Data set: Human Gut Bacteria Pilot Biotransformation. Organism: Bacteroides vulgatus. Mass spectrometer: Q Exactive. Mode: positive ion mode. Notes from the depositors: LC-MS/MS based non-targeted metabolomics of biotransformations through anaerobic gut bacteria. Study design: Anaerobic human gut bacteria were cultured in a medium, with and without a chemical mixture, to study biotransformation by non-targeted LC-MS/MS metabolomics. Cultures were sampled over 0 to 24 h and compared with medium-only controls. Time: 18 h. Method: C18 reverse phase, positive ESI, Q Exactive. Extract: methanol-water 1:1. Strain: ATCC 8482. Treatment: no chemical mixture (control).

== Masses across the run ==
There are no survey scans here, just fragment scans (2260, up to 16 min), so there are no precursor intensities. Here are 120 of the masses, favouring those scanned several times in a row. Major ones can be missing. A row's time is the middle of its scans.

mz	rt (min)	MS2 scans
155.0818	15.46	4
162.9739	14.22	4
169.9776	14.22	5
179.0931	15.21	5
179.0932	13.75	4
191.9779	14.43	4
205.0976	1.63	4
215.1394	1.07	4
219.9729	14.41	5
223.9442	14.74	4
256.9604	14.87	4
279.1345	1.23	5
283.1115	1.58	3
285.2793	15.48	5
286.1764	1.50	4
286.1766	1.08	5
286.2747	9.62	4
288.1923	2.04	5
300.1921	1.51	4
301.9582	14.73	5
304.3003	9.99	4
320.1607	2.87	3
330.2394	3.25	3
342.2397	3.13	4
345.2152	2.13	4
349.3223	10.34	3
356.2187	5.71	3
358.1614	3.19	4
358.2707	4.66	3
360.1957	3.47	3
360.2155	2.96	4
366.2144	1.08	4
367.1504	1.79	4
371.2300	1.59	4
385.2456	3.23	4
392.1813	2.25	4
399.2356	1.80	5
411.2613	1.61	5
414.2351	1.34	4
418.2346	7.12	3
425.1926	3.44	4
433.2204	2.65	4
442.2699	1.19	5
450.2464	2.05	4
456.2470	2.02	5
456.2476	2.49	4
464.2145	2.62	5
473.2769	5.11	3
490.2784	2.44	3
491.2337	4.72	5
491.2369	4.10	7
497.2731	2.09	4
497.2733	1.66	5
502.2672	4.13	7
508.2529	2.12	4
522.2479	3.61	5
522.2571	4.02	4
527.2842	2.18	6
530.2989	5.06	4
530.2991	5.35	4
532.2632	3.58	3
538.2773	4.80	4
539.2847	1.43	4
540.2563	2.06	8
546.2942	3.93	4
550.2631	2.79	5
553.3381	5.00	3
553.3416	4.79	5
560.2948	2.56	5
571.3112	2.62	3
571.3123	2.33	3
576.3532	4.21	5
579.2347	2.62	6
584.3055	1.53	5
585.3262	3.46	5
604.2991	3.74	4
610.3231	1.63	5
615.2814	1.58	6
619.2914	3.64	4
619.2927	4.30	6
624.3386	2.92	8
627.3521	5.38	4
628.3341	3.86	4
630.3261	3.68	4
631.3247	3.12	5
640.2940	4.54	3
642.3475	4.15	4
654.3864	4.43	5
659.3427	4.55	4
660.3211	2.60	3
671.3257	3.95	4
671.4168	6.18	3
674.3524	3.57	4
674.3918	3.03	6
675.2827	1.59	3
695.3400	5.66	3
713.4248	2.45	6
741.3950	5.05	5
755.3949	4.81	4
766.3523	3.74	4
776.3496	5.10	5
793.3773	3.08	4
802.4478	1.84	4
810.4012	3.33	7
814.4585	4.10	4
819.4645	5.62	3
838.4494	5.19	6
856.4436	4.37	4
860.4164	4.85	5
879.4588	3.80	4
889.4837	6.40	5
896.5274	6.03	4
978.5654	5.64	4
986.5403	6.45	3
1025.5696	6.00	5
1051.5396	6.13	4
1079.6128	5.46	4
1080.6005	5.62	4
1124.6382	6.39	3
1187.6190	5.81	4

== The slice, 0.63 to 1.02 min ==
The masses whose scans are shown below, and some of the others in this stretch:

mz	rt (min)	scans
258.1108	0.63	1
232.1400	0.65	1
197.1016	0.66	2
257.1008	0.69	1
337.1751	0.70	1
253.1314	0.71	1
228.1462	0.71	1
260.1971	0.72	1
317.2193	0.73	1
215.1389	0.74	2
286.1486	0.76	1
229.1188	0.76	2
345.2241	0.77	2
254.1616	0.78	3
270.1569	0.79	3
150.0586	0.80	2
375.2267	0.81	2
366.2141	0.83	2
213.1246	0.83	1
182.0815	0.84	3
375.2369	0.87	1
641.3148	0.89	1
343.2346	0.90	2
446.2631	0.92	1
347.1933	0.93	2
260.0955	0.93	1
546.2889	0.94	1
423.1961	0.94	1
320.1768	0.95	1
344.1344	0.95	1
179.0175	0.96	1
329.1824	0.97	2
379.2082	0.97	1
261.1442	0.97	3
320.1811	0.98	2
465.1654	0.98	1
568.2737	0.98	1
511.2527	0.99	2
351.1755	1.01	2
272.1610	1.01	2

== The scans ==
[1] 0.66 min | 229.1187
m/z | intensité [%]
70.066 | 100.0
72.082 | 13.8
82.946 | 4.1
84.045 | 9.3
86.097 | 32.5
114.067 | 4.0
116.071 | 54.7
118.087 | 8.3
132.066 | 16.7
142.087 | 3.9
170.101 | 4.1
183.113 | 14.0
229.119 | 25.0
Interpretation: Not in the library, but it fragments like H-Pro-Val-OH (CC(C)C(NC(=O)C1CCCN1)C(=O)O) offset by +13.9793 = +O -H2. 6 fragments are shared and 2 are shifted. Formula C10H16N2O4, [M+H]+. Treat the relationship as a lead only.
Annotated peaks: m/z 70.066 C4H8N+; m/z 72.082 C4H10N+; m/z 84.045 C4H6NO+; m/z 86.097 C5H12N+; m/z 116.071 C5H10NO2+; m/z 118.087 C5H12NO2+; m/z 132.066 C5H10NO3+ loss of C5H7NO; m/z 183.113 C9H15N2O2+ loss of CH2O2; m/z 229.119 precursor

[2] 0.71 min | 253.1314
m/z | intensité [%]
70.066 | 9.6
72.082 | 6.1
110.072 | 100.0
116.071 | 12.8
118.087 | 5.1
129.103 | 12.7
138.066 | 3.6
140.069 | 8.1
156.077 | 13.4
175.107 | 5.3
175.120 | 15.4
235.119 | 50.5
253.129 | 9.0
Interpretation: Tentatively Histidylproline, NC(Cc1c[nH]cn1)C(=O)N1CCCC1C(=O)O or a related isomer (C11H16N4O3, [M+H]+). (p = 0.53).
Annotated peaks: m/z 70.066 C4H8N+; m/z 72.082 C4H10N+; m/z 110.072 C5H8N3+; m/z 116.071 C5H10NO2+; m/z 118.087 C5H12NO2+; m/z 129.103 C6H13N2O+; m/z 156.077 C6H10N3O2+ loss of C5H7NO; m/z 175.107 C7H15N2O3+ loss of C4H2N2; m/z 235.119 C11H15N4O2+ loss of H2O; m/z 253.129 precursor

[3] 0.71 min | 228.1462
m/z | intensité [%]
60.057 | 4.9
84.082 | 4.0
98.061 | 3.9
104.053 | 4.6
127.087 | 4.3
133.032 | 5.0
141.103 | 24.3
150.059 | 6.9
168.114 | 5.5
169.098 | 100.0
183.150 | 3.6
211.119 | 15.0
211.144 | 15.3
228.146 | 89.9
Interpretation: Composition C9H18N5O2+; not identified further. (p = 0.99).
Annotated peaks: m/z 127.087 C6H11N2O+; m/z 141.103 C7H13N2O+ loss of C2H5N3O; m/z 168.114 C8H14N3O+ loss of CH4N2O; m/z 169.098 C8H13N2O2+ loss of CH5N3; m/z 211.119 C9H15N4O2+ loss of NH3; m/z 211.144 C9H17N5O+•; m/z 228.146 precursor

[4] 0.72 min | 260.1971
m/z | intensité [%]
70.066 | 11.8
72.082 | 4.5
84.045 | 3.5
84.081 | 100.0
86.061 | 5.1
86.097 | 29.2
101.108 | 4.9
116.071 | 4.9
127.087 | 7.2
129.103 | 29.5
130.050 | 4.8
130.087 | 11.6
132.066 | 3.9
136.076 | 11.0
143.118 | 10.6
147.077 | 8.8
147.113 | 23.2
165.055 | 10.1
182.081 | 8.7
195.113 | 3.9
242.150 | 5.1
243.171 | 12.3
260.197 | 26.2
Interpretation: Level 3: C12H25N3O3 | [M+H]+ | Lysyl-Isoleucine or isomer | O=C(O)C(NC(=O)C(N)CCCCN)C(C)CC The spectrum does not separate it from isoleucyl-lysine (CCC(C)C(N)C(=O)NC(CCCCN)C(=O)O).
Annotated peaks: m/z 70.066 C4H8N+; m/z 72.082 C4H10N+; m/z 84.045 C4H6NO+; m/z 84.081 C5H10N+; m/z 86.097 C5H12N+; m/z 101.108 C5H13N2+; m/z 116.071 C5H10NO2+; m/z 129.103 C6H13N2O+; m/z 130.050 C5H8NO3+; m/z 130.087 C6H12NO2+; m/z 143.118 C7H15N2O+; m/z 147.077 C5H11N2O3+; m/z 147.113 C6H15N2O2+; m/z 243.171 C12H23N2O3+ loss of NH3; m/z 260.197 precursor

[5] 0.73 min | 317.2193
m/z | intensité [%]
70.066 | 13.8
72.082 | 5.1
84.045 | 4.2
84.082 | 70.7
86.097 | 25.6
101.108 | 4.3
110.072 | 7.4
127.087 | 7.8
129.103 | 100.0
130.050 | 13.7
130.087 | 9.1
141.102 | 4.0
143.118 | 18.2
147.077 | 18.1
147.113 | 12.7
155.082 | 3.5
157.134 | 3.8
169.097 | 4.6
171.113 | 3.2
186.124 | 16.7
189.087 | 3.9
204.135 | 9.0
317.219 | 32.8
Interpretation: Tentatively glycylisoleucyllysine, CCC(C)C(NC(=O)CN)C(=O)NC(CCCCN)C(=O)O or a related isomer (C14H28N4O4, [M+H]+). (p = 0.51).
Chance of each structure for C14H28N4O4 [M+H]+: glycylisoleucyllysine, CCC(C)C(NC(=O)CN)C(=O)NC(CCCCN)C(=O)O: 0.09; glycylleucyllysine, CC(C)CC(NC(=O)CN)C(=O)NC(CCCCN)C(=O)O: 0.04; not listed: 0.87
Annotated peaks: m/z 70.066 C4H8N+; m/z 72.082 C4H10N+; m/z 84.045 C4H6NO+; m/z 84.082 C5H10N+; m/z 86.097 C5H12N+; m/z 101.108 C5H13N2+; m/z 110.072 C5H8N3+; m/z 127.087 C6H11N2O+; m/z 129.103 C6H13N2O+; m/z 130.050 C5H8NO3+; m/z 130.087 C6H12NO2+; m/z 141.102 C7H13N2O+; m/z 143.118 C7H15N2O+; m/z 147.077 C5H11N2O3+; m/z 147.113 C6H15N2O2+; m/z 169.097 C8H13N2O2+; m/z 186.124 C8H16N3O2+; m/z 204.135 C8H18N3O3+; m/z 317.219 precursor

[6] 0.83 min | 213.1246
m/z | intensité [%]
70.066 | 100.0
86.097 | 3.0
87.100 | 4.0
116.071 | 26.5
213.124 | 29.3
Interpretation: [M+H]+ of C10H16N2O3; probably Pro-Pro, O=C(O)C1CCCN1C(=O)C1CCCN1 or a near isomer. (p = 0.77).
Annotated peaks: m/z 70.066 C4H8N+; m/z 116.071 C5H10NO2+ loss of C5H7NO; m/z 213.124 precursor

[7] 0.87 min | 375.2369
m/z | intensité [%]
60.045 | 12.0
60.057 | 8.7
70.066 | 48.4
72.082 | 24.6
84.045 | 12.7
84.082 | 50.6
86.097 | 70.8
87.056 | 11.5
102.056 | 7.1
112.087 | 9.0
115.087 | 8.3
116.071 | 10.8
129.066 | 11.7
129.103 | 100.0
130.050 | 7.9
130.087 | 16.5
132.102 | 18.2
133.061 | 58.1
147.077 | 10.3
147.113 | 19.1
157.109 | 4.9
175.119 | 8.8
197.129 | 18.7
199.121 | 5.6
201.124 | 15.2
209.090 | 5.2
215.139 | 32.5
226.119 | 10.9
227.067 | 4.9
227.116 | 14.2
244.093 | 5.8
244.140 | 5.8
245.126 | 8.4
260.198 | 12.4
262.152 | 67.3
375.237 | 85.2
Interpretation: C15H31N6O5+; most likely C15H30N6O5 as [M+H]+. No structure assigned. (p = 0.89). Class: Polypeptides.
Annotated peaks: m/z 60.045 C2H6NO+; m/z 70.066 C4H8N+; m/z 72.082 C4H10N+; m/z 84.045 C4H6NO+; m/z 84.082 C5H10N+; m/z 86.097 C5H12N+; m/z 87.056 C3H7N2O+; m/z 102.056 C4H8NO2+; m/z 112.087 C5H10N3+; m/z 115.087 C5H11N2O+; m/z 116.071 C5H10NO2+; m/z 129.066 C5H9N2O2+; m/z 129.103 C6H13N2O+; m/z 130.050 C5H8NO3+; m/z 130.087 C6H12NO2+; m/z 132.102 C6H14NO2+; m/z 133.061 C4H9N2O3+; m/z 147.077 C5H11N2O3+; m/z 147.113 C6H15N2O2+; m/z 157.109 C6H13N4O+; m/z 175.119 C6H15N4O2+; m/z 197.129 C10H17N2O2+; m/z 201.124 C9H17N2O3+; m/z 215.139 C10H19N2O3+; m/z 226.119 C10H16N3O3+; m/z 227.116 C9H15N4O3+; m/z 244.093 C9H14N3O5+; m/z 245.126 C9H17N4O4+; m/z 260.198 C12H26N3O3+; m/z 262.152 C9H20N5O4+; m/z 375.237 precursor

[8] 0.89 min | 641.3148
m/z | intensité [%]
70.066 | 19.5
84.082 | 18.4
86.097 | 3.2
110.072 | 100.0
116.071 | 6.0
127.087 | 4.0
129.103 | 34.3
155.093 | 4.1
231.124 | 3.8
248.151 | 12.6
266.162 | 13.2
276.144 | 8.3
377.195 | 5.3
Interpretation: Fragments with one fitting formula: 129.103 C6H13N2O+, 116.071 C5H10NO2+, 110.072 C5H8N3+, 84.082 C5H10N+, 70.066 C4H8N+.

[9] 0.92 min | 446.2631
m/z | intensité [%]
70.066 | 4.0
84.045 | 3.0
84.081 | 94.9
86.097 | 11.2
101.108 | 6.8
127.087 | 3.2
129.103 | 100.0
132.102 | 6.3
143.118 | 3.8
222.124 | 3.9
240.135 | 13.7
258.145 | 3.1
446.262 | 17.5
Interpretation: C19H36N5O7+; most likely C19H35N5O7 as [M+H]+. No structure assigned. (p = 0.94).
Annotated peaks: m/z 70.066 C4H8N+; m/z 84.081 C5H10N+; m/z 86.097 C5H12N+; m/z 101.108 C5H13N2+; m/z 129.103 C6H13N2O+; m/z 132.102 C6H14NO2+; m/z 240.135 C11H18N3O3+; m/z 446.262 precursor

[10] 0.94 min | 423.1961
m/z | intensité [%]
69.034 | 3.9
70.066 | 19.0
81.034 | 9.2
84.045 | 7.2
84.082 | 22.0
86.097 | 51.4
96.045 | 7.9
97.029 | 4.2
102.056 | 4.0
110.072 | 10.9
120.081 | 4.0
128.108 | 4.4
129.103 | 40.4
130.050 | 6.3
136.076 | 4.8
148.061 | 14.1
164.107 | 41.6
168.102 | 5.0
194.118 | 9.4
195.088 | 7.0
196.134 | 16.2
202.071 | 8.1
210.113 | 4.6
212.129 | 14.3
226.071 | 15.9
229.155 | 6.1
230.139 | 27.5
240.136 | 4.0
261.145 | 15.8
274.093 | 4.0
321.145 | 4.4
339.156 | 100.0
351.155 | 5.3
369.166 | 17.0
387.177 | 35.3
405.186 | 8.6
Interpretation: C17H31N2O10+; most likely C17H30N2O10 as [M+H]+. No structure assigned. A better scan would help confirm this. (p = 0.79).
Chance of each structure for C17H30N2O10 [M+H]+: N-Fructosyl isoleucylglutamate, CCC(C)C(NCC1(O)OCC(O)C(O)C1O)C(=O)NC(CCC(=O)O)C(=O)O: 0.10; CC(C)CC(NCC(=O)C(O)C(O)C(O)CO)C(=O)NC(CCC(=O)O)C(=O)O (in silico): 0.07; not listed: 0.83
Annotated peaks: m/z 70.066 C4H8N+; m/z 81.034 C5H5O+; m/z 84.045 C4H6NO+; m/z 84.082 C5H10N+; m/z 86.097 C5H12N+; m/z 96.045 C5H6NO+; m/z 97.029 C5H5O2+; m/z 128.108 C7H14NO+; m/z 129.103 C6H13N2O+; m/z 130.050 C5H8NO3+; m/z 136.076 C8H10NO+; m/z 148.061 C5H10NO4+; m/z 164.107 C10H14NO+; m/z 168.102 C9H14NO2+; m/z 194.118 C11H16NO2+; m/z 196.134 C11H18NO2+; m/z 202.071 C8H12NO5+; m/z 210.113 C11H16NO3+; m/z 212.129 C11H18NO3+; m/z 226.071 C10H12NO5+; m/z 229.155 C11H21N2O3+; m/z 230.139 C11H20NO4+; m/z 261.145 C11H21N2O5+; m/z 321.145 C16H21N2O5+; m/z 339.156 C16H23N2O6+; m/z 351.155 C17H23N2O6+; m/z 369.166 C17H25N2O7+ loss of 3 H2O; m/z 387.177 C17H27N2O8+ loss of 2 H2O; m/z 405.186 C17H29N2O9+ loss of H2O

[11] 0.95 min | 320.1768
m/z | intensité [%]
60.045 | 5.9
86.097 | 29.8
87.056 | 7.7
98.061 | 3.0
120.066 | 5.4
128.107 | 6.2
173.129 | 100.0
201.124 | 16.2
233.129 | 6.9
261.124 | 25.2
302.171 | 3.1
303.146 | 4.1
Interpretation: Fragments with one fitting formula: 173.129 C8H17N2O2+, 128.107 C7H14NO+, 120.066 C4H10NO3+, 87.056 C3H7N2O+, 86.097 C5H12N+, 60.045 C2H6NO+.

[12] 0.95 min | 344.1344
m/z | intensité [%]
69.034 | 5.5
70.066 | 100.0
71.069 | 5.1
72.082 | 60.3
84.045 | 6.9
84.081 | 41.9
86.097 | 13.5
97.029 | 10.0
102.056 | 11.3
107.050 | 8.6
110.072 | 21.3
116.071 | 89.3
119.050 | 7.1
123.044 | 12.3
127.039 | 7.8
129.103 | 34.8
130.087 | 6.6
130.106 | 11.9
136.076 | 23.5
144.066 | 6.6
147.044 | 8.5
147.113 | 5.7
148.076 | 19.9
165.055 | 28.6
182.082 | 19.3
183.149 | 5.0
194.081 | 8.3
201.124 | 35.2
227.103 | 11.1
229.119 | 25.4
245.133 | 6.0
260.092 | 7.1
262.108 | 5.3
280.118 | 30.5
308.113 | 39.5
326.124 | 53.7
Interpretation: Tentatively N-Fructosyl tyrosine, O=C(O)C(Cc1ccc(O)cc1)NCC1(O)OC(CO)C(O)C1O or a related isomer (C15H21NO8, [M+H]+). (p = 0.68). Class: Carboxylic acids and derivatives.
Chance of each structure for C15H21NO8 [M+H]+: N-Fructosyl tyrosine, O=C(O)C(Cc1ccc(O)cc1)NCC1(O)OC(CO)C(O)C1O: 0.13; N-(1-deoxy-fructopyranos-1-yl)-tyrosine betaine, O=C(O)C(Cc1ccc(O)cc1)NCC1(O)OCC(O)C(O)C1O: 0.06; O=C(O)C(Cc1ccc(O)cc1)NC1(CO)OC(CO)C(O)C1O: 0.05; O=C(O)C(Cc1ccc(O)cc1)NCC(=O)C(O)C(O)C(O)CO: 0.03; not listed: 0.73
Annotated peaks: m/z 69.034 C4H5O+; m/z 70.066 C4H8N+; m/z 72.082 C4H10N+; m/z 84.045 C4H6NO+; m/z 84.081 C5H10N+; m/z 86.097 C5H12N+; m/z 97.029 C5H5O2+; m/z 102.056 C4H8NO2+; m/z 107.050 C7H7O+; m/z 116.071 C5H10NO2+; m/z 119.050 C8H7O+; m/z 123.044 C7H7O2+; m/z 127.039 C6H7O3+; m/z 130.087 C6H12NO2+; m/z 136.076 C8H10NO+; m/z 144.066 C6H10NO3+; m/z 147.044 C9H7O2+; m/z 148.076 C9H10NO+; m/z 165.055 C9H9O3+; m/z 182.082 C9H12NO3+; m/z 194.081 C10H12NO3+; m/z 260.092 C14H14NO4+; m/z 262.108 C14H16NO4+; m/z 280.118 C14H18NO5+ loss of CH2O2 + H2O; m/z 308.113 C15H18NO6+ loss of 2 H2O; m/z 326.124 C15H20NO7+ loss of H2O

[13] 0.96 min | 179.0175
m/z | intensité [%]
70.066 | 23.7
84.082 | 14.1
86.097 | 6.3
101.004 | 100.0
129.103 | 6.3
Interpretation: Unassigned.

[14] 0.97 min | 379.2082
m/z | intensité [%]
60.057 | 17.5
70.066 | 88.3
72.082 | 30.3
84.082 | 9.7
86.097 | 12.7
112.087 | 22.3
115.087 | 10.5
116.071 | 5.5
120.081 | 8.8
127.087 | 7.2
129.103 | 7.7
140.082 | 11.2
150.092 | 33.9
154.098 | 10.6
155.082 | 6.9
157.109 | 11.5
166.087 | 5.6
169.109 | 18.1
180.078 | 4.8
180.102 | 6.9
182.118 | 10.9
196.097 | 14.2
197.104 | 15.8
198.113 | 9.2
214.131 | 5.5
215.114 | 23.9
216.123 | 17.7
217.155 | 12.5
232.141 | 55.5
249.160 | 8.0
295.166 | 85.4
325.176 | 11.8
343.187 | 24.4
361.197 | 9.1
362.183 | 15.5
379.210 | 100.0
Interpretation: [M+H]+ of C17H26N6O4; probably Arg-Gly-Phe, NC(N)=NCCCC(N)C(=O)NCC(=O)NC(Cc1ccccc1)C(=O)O or a near isomer. (p = 0.72). Class: Polypeptides.
Annotated peaks: m/z 70.066 C4H8N+; m/z 72.082 C4H10N+; m/z 84.082 C5H10N+; m/z 86.097 C5H12N+; m/z 112.087 C5H10N3+; m/z 115.087 C5H11N2O+; m/z 116.071 C5H10NO2+; m/z 120.081 C8H10N+; m/z 127.087 C6H11N2O+; m/z 129.103 C6H13N2O+; m/z 140.082 C6H10N3O+; m/z 150.092 C9H12NO+; m/z 154.098 C7H12N3O+; m/z 155.082 C7H11N2O2+; m/z 157.109 C6H13N4O+; m/z 166.087 C9H12NO2+; m/z 169.109 C7H13N4O+; m/z 180.078 C8H10N3O2+; m/z 180.102 C10H14NO2+; m/z 182.118 C10H16NO2+; m/z 196.097 C10H14NO3+; m/z 197.104 C8H13N4O2+; m/z 198.113 C10H16NO3+; m/z 214.131 C8H16N5O2+; m/z 215.114 C8H15N4O3+; m/z 216.123 C10H18NO4+; m/z 217.155 C10H21N2O3+; m/z 232.141 C8H18N5O3+; m/z 249.160 C14H21N2O2+; m/z 295.166 C15H23N2O4+ loss of C2H4N4; m/z 325.176 C14H23N5O4+•; m/z 362.183 C17H24N5O4+ loss of NH3; m/z 379.210 precursor

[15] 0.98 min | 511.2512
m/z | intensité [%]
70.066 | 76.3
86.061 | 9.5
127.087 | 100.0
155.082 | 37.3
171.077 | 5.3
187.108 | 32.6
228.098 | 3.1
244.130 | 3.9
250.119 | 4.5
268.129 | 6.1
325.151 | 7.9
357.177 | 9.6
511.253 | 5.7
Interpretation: Tentatively CC(NC(=O)C1CCCN1C(=O)CNC(=O)C1CC(O)CN1C(=O)C1CCCN1C(=O)CN)C(=O)O or a related isomer (C22H34N6O8, [M+H]+). (p = 0.65). Class: Polypeptides.
Annotated peaks: m/z 70.066 C4H8N+; m/z 86.061 C4H8NO+; m/z 127.087 C6H11N2O+; m/z 155.082 C7H11N2O2+; m/z 171.077 C7H11N2O3+; m/z 187.108 C8H15N2O3+; m/z 250.119 C12H16N3O3+; m/z 268.129 C12H18N3O4+; m/z 325.151 C14H21N4O5+; m/z 357.177 C15H25N4O6+; m/z 511.253 precursor

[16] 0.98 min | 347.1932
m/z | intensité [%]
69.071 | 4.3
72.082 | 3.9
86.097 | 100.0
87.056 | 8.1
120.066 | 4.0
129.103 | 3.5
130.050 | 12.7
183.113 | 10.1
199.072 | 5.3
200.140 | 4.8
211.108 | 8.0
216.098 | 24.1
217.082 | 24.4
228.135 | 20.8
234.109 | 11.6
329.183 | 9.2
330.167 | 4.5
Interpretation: Tentatively Ile-Asn-Thr, CCC(C)C(N)C(=O)NC(CC(N)=O)C(=O)NC(C(=O)O)C(C)O or a related isomer (C14H26N4O6, [M+H]+). (p = 0.52).
Chance of each structure for C14H26N4O6 [M+H]+: Ile-Asn-Thr, CCC(C)C(N)C(=O)NC(CC(N)=O)C(=O)NC(C(=O)O)C(C)O: 0.42; Leu-Asn-Thr, CC(C)CC(N)C(=O)NC(CC(N)=O)C(=O)NC(C(=O)O)C(C)O: 0.07; not listed: 0.51
Annotated peaks: m/z 69.071 C5H9+; m/z 86.097 C5H12N+; m/z 87.056 C3H7N2O+; m/z 130.050 C5H8NO3+; m/z 183.113 C9H15N2O2+; m/z 199.072 C8H11N2O4+; m/z 200.140 C9H18N3O2+; m/z 211.108 C10H15N2O3+; m/z 216.098 C8H14N3O4+; m/z 217.082 C8H13N2O5+; m/z 228.135 C10H18N3O3+; m/z 234.109 C8H16N3O5+; m/z 329.183 C14H25N4O5+ loss of H2O; m/z 330.167 C14H24N3O6+ loss of NH3

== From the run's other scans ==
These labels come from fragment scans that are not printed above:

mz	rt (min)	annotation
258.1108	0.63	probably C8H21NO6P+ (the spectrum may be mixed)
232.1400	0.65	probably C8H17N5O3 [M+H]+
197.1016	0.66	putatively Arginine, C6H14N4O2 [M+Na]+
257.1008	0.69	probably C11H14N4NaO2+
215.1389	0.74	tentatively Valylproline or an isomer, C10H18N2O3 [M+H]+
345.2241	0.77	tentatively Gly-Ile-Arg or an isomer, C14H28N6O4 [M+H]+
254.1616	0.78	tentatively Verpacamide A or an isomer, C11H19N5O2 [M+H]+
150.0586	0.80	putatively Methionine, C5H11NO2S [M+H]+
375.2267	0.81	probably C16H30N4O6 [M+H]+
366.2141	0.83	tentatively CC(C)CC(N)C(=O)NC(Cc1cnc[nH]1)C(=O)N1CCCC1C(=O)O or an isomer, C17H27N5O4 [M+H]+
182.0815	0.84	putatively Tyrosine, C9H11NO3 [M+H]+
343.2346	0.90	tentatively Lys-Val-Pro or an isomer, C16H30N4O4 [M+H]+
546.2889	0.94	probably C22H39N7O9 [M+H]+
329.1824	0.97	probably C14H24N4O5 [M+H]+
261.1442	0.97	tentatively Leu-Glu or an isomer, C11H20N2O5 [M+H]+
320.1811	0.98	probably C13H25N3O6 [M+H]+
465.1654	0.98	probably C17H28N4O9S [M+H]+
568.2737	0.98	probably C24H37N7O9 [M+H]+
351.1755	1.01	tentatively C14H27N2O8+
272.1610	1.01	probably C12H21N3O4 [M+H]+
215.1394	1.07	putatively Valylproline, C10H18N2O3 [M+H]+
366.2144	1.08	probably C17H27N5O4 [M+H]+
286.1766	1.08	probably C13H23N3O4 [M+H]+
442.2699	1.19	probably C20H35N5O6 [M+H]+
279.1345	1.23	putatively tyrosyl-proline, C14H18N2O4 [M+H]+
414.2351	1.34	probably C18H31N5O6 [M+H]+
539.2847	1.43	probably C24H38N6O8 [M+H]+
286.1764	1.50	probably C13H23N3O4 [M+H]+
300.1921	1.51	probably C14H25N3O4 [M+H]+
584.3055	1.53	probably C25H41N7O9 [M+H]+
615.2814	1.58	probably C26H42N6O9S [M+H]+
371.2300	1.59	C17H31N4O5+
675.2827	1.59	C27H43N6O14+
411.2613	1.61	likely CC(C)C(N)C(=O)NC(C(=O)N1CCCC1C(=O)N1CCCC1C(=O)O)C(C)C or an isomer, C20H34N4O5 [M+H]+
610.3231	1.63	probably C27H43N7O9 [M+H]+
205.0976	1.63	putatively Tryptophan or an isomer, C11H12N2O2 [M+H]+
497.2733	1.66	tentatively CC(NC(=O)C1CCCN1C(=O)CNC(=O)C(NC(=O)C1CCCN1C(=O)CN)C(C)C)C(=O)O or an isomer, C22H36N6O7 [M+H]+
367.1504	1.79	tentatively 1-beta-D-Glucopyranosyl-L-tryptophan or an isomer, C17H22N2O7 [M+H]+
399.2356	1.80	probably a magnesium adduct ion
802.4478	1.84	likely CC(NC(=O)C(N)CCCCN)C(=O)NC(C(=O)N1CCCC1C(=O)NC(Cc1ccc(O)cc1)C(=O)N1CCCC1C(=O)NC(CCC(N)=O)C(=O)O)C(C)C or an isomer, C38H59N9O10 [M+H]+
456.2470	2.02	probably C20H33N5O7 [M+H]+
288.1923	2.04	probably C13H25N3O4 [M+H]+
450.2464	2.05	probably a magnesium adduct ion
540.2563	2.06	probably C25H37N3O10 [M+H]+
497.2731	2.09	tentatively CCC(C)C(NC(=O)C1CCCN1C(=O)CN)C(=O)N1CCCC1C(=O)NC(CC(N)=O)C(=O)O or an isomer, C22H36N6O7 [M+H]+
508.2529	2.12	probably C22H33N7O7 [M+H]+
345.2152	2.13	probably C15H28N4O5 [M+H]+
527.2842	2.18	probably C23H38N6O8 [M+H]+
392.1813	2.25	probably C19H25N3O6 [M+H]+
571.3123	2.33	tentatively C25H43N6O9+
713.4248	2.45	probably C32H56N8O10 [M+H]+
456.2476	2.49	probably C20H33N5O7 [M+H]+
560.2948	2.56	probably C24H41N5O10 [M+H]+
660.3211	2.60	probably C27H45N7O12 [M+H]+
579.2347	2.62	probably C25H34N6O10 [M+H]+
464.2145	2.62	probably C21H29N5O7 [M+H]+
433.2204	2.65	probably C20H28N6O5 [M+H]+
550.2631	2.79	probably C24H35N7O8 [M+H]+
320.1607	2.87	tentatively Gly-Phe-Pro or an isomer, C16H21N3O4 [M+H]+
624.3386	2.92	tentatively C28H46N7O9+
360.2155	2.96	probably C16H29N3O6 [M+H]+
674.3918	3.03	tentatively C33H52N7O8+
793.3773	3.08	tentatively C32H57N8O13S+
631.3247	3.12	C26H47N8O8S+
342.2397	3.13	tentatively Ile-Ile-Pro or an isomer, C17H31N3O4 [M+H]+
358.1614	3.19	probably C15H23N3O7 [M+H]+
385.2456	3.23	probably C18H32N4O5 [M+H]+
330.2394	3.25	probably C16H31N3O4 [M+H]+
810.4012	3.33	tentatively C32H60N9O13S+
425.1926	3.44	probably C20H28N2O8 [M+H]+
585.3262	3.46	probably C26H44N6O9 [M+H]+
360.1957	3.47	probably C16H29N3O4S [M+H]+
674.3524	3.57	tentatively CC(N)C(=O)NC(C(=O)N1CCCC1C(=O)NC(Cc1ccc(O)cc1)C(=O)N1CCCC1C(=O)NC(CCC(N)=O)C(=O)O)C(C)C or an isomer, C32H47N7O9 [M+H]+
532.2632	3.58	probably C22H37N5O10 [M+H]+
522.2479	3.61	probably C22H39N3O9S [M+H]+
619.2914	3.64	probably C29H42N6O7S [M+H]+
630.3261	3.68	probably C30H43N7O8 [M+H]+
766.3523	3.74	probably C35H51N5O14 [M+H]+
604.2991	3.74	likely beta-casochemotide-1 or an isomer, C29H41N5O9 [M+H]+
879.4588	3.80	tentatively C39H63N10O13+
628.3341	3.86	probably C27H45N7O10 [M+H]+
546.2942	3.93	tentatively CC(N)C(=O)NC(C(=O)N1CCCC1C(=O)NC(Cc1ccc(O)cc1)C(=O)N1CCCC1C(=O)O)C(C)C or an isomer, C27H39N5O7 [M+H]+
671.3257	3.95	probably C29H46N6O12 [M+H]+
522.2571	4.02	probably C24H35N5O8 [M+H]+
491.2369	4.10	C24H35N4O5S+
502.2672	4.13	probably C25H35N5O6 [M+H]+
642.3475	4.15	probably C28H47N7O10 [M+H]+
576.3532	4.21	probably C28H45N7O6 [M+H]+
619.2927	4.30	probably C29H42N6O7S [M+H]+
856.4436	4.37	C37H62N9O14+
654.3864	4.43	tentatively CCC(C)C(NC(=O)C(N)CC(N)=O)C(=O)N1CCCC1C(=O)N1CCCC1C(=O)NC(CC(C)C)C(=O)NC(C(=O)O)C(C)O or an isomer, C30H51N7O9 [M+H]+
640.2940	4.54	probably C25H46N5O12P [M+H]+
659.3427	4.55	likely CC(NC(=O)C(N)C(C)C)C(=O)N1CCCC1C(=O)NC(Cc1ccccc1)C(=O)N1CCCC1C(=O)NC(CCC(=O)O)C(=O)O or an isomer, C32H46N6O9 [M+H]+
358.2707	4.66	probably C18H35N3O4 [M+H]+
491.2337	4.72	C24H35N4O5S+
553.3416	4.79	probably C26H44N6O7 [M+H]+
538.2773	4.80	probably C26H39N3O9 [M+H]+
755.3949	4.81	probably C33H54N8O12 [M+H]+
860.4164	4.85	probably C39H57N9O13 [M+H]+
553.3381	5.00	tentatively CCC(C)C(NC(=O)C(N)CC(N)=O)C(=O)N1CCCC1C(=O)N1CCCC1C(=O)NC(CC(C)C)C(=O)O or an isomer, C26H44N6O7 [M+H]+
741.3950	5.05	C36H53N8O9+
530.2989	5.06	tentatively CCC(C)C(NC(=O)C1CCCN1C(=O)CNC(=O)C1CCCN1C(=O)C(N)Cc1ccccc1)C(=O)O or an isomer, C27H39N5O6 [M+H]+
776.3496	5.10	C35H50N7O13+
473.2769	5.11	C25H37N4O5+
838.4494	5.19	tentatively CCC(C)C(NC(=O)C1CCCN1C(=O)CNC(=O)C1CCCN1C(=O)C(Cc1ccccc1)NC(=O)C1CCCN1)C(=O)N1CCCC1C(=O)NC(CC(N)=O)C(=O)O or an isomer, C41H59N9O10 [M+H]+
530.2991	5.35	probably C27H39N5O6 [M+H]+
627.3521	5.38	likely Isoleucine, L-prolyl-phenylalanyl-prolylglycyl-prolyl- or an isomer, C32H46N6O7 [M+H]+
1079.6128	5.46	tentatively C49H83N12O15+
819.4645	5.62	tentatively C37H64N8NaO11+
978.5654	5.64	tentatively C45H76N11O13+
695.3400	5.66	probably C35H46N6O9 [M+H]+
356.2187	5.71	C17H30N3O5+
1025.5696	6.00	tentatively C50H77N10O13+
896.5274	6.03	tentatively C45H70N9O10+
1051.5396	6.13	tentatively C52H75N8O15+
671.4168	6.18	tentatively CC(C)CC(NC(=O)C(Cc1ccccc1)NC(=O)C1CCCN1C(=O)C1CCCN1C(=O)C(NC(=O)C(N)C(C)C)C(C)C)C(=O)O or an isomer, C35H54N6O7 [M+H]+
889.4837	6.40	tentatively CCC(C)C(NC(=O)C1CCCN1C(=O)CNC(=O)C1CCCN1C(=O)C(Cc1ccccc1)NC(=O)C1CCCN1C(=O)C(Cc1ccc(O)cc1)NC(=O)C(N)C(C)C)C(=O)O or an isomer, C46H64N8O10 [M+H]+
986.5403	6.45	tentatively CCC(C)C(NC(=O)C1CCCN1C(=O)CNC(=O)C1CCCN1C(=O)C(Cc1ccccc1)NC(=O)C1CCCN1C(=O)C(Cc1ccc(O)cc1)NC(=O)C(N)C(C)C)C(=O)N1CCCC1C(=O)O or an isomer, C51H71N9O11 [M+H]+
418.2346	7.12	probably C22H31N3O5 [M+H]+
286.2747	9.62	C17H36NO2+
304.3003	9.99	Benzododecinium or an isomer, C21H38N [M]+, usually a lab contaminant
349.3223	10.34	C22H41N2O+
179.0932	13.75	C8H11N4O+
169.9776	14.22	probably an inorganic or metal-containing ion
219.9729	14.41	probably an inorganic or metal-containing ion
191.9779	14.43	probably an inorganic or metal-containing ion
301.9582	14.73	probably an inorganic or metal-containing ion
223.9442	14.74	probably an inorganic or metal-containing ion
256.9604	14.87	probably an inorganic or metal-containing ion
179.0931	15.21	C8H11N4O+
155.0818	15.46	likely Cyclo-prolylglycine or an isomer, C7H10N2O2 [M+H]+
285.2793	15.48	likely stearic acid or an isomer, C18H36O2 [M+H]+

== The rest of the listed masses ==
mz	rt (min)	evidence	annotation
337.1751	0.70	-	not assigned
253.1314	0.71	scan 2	tentatively Histidylproline or an isomer, C11H16N4O3 [M+H]+
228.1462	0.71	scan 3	C9H18N5O2+
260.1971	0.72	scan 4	tentatively Lysyl-Isoleucine or an isomer, C12H25N3O3 [M+H]+
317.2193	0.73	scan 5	tentatively glycylisoleucyllysine or an isomer, C14H28N4O4 [M+H]+
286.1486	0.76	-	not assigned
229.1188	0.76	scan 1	probably C10H16N2O4 [M+H]+
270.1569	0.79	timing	probably [M+NH4]+ of the molecule that gives 253.1314 (tentatively Histidylproline or an isomer)
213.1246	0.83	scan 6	likely Pro-Pro or an isomer, C10H16N2O3 [M+H]+
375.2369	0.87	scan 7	probably C15H30N6O5 [M+H]+
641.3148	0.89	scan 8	not assigned
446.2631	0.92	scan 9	probably C19H35N5O7 [M+H]+
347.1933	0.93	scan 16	tentatively Ile-Asn-Thr or an isomer, C14H26N4O6 [M+H]+
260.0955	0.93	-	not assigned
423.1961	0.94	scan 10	probably C17H30N2O10 [M+H]+
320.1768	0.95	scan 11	not assigned
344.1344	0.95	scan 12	tentatively N-Fructosyl tyrosine or an isomer, C15H21NO8 [M+H]+
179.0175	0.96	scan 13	not assigned
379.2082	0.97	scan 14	likely Arg-Gly-Phe or an isomer, C17H26N6O4 [M+H]+
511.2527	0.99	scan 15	tentatively CC(NC(=O)C1CCCN1C(=O)CNC(=O)C1CC(O)CN1C(=O)C1CCCN1C(=O)CN)C(=O)O or an isomer, C22H34N6O8 [M+H]+
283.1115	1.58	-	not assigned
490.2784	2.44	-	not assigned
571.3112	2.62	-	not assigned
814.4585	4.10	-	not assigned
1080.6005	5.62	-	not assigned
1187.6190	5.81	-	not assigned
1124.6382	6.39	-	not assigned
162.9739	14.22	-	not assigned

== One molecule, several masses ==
- At 0.71 min, 2 masses probably come from one molecule, tentatively Histidylproline or an isomer (C11H16N4O3): 253.1314 [M+H]+ and 270.1569 [M+NH4]+.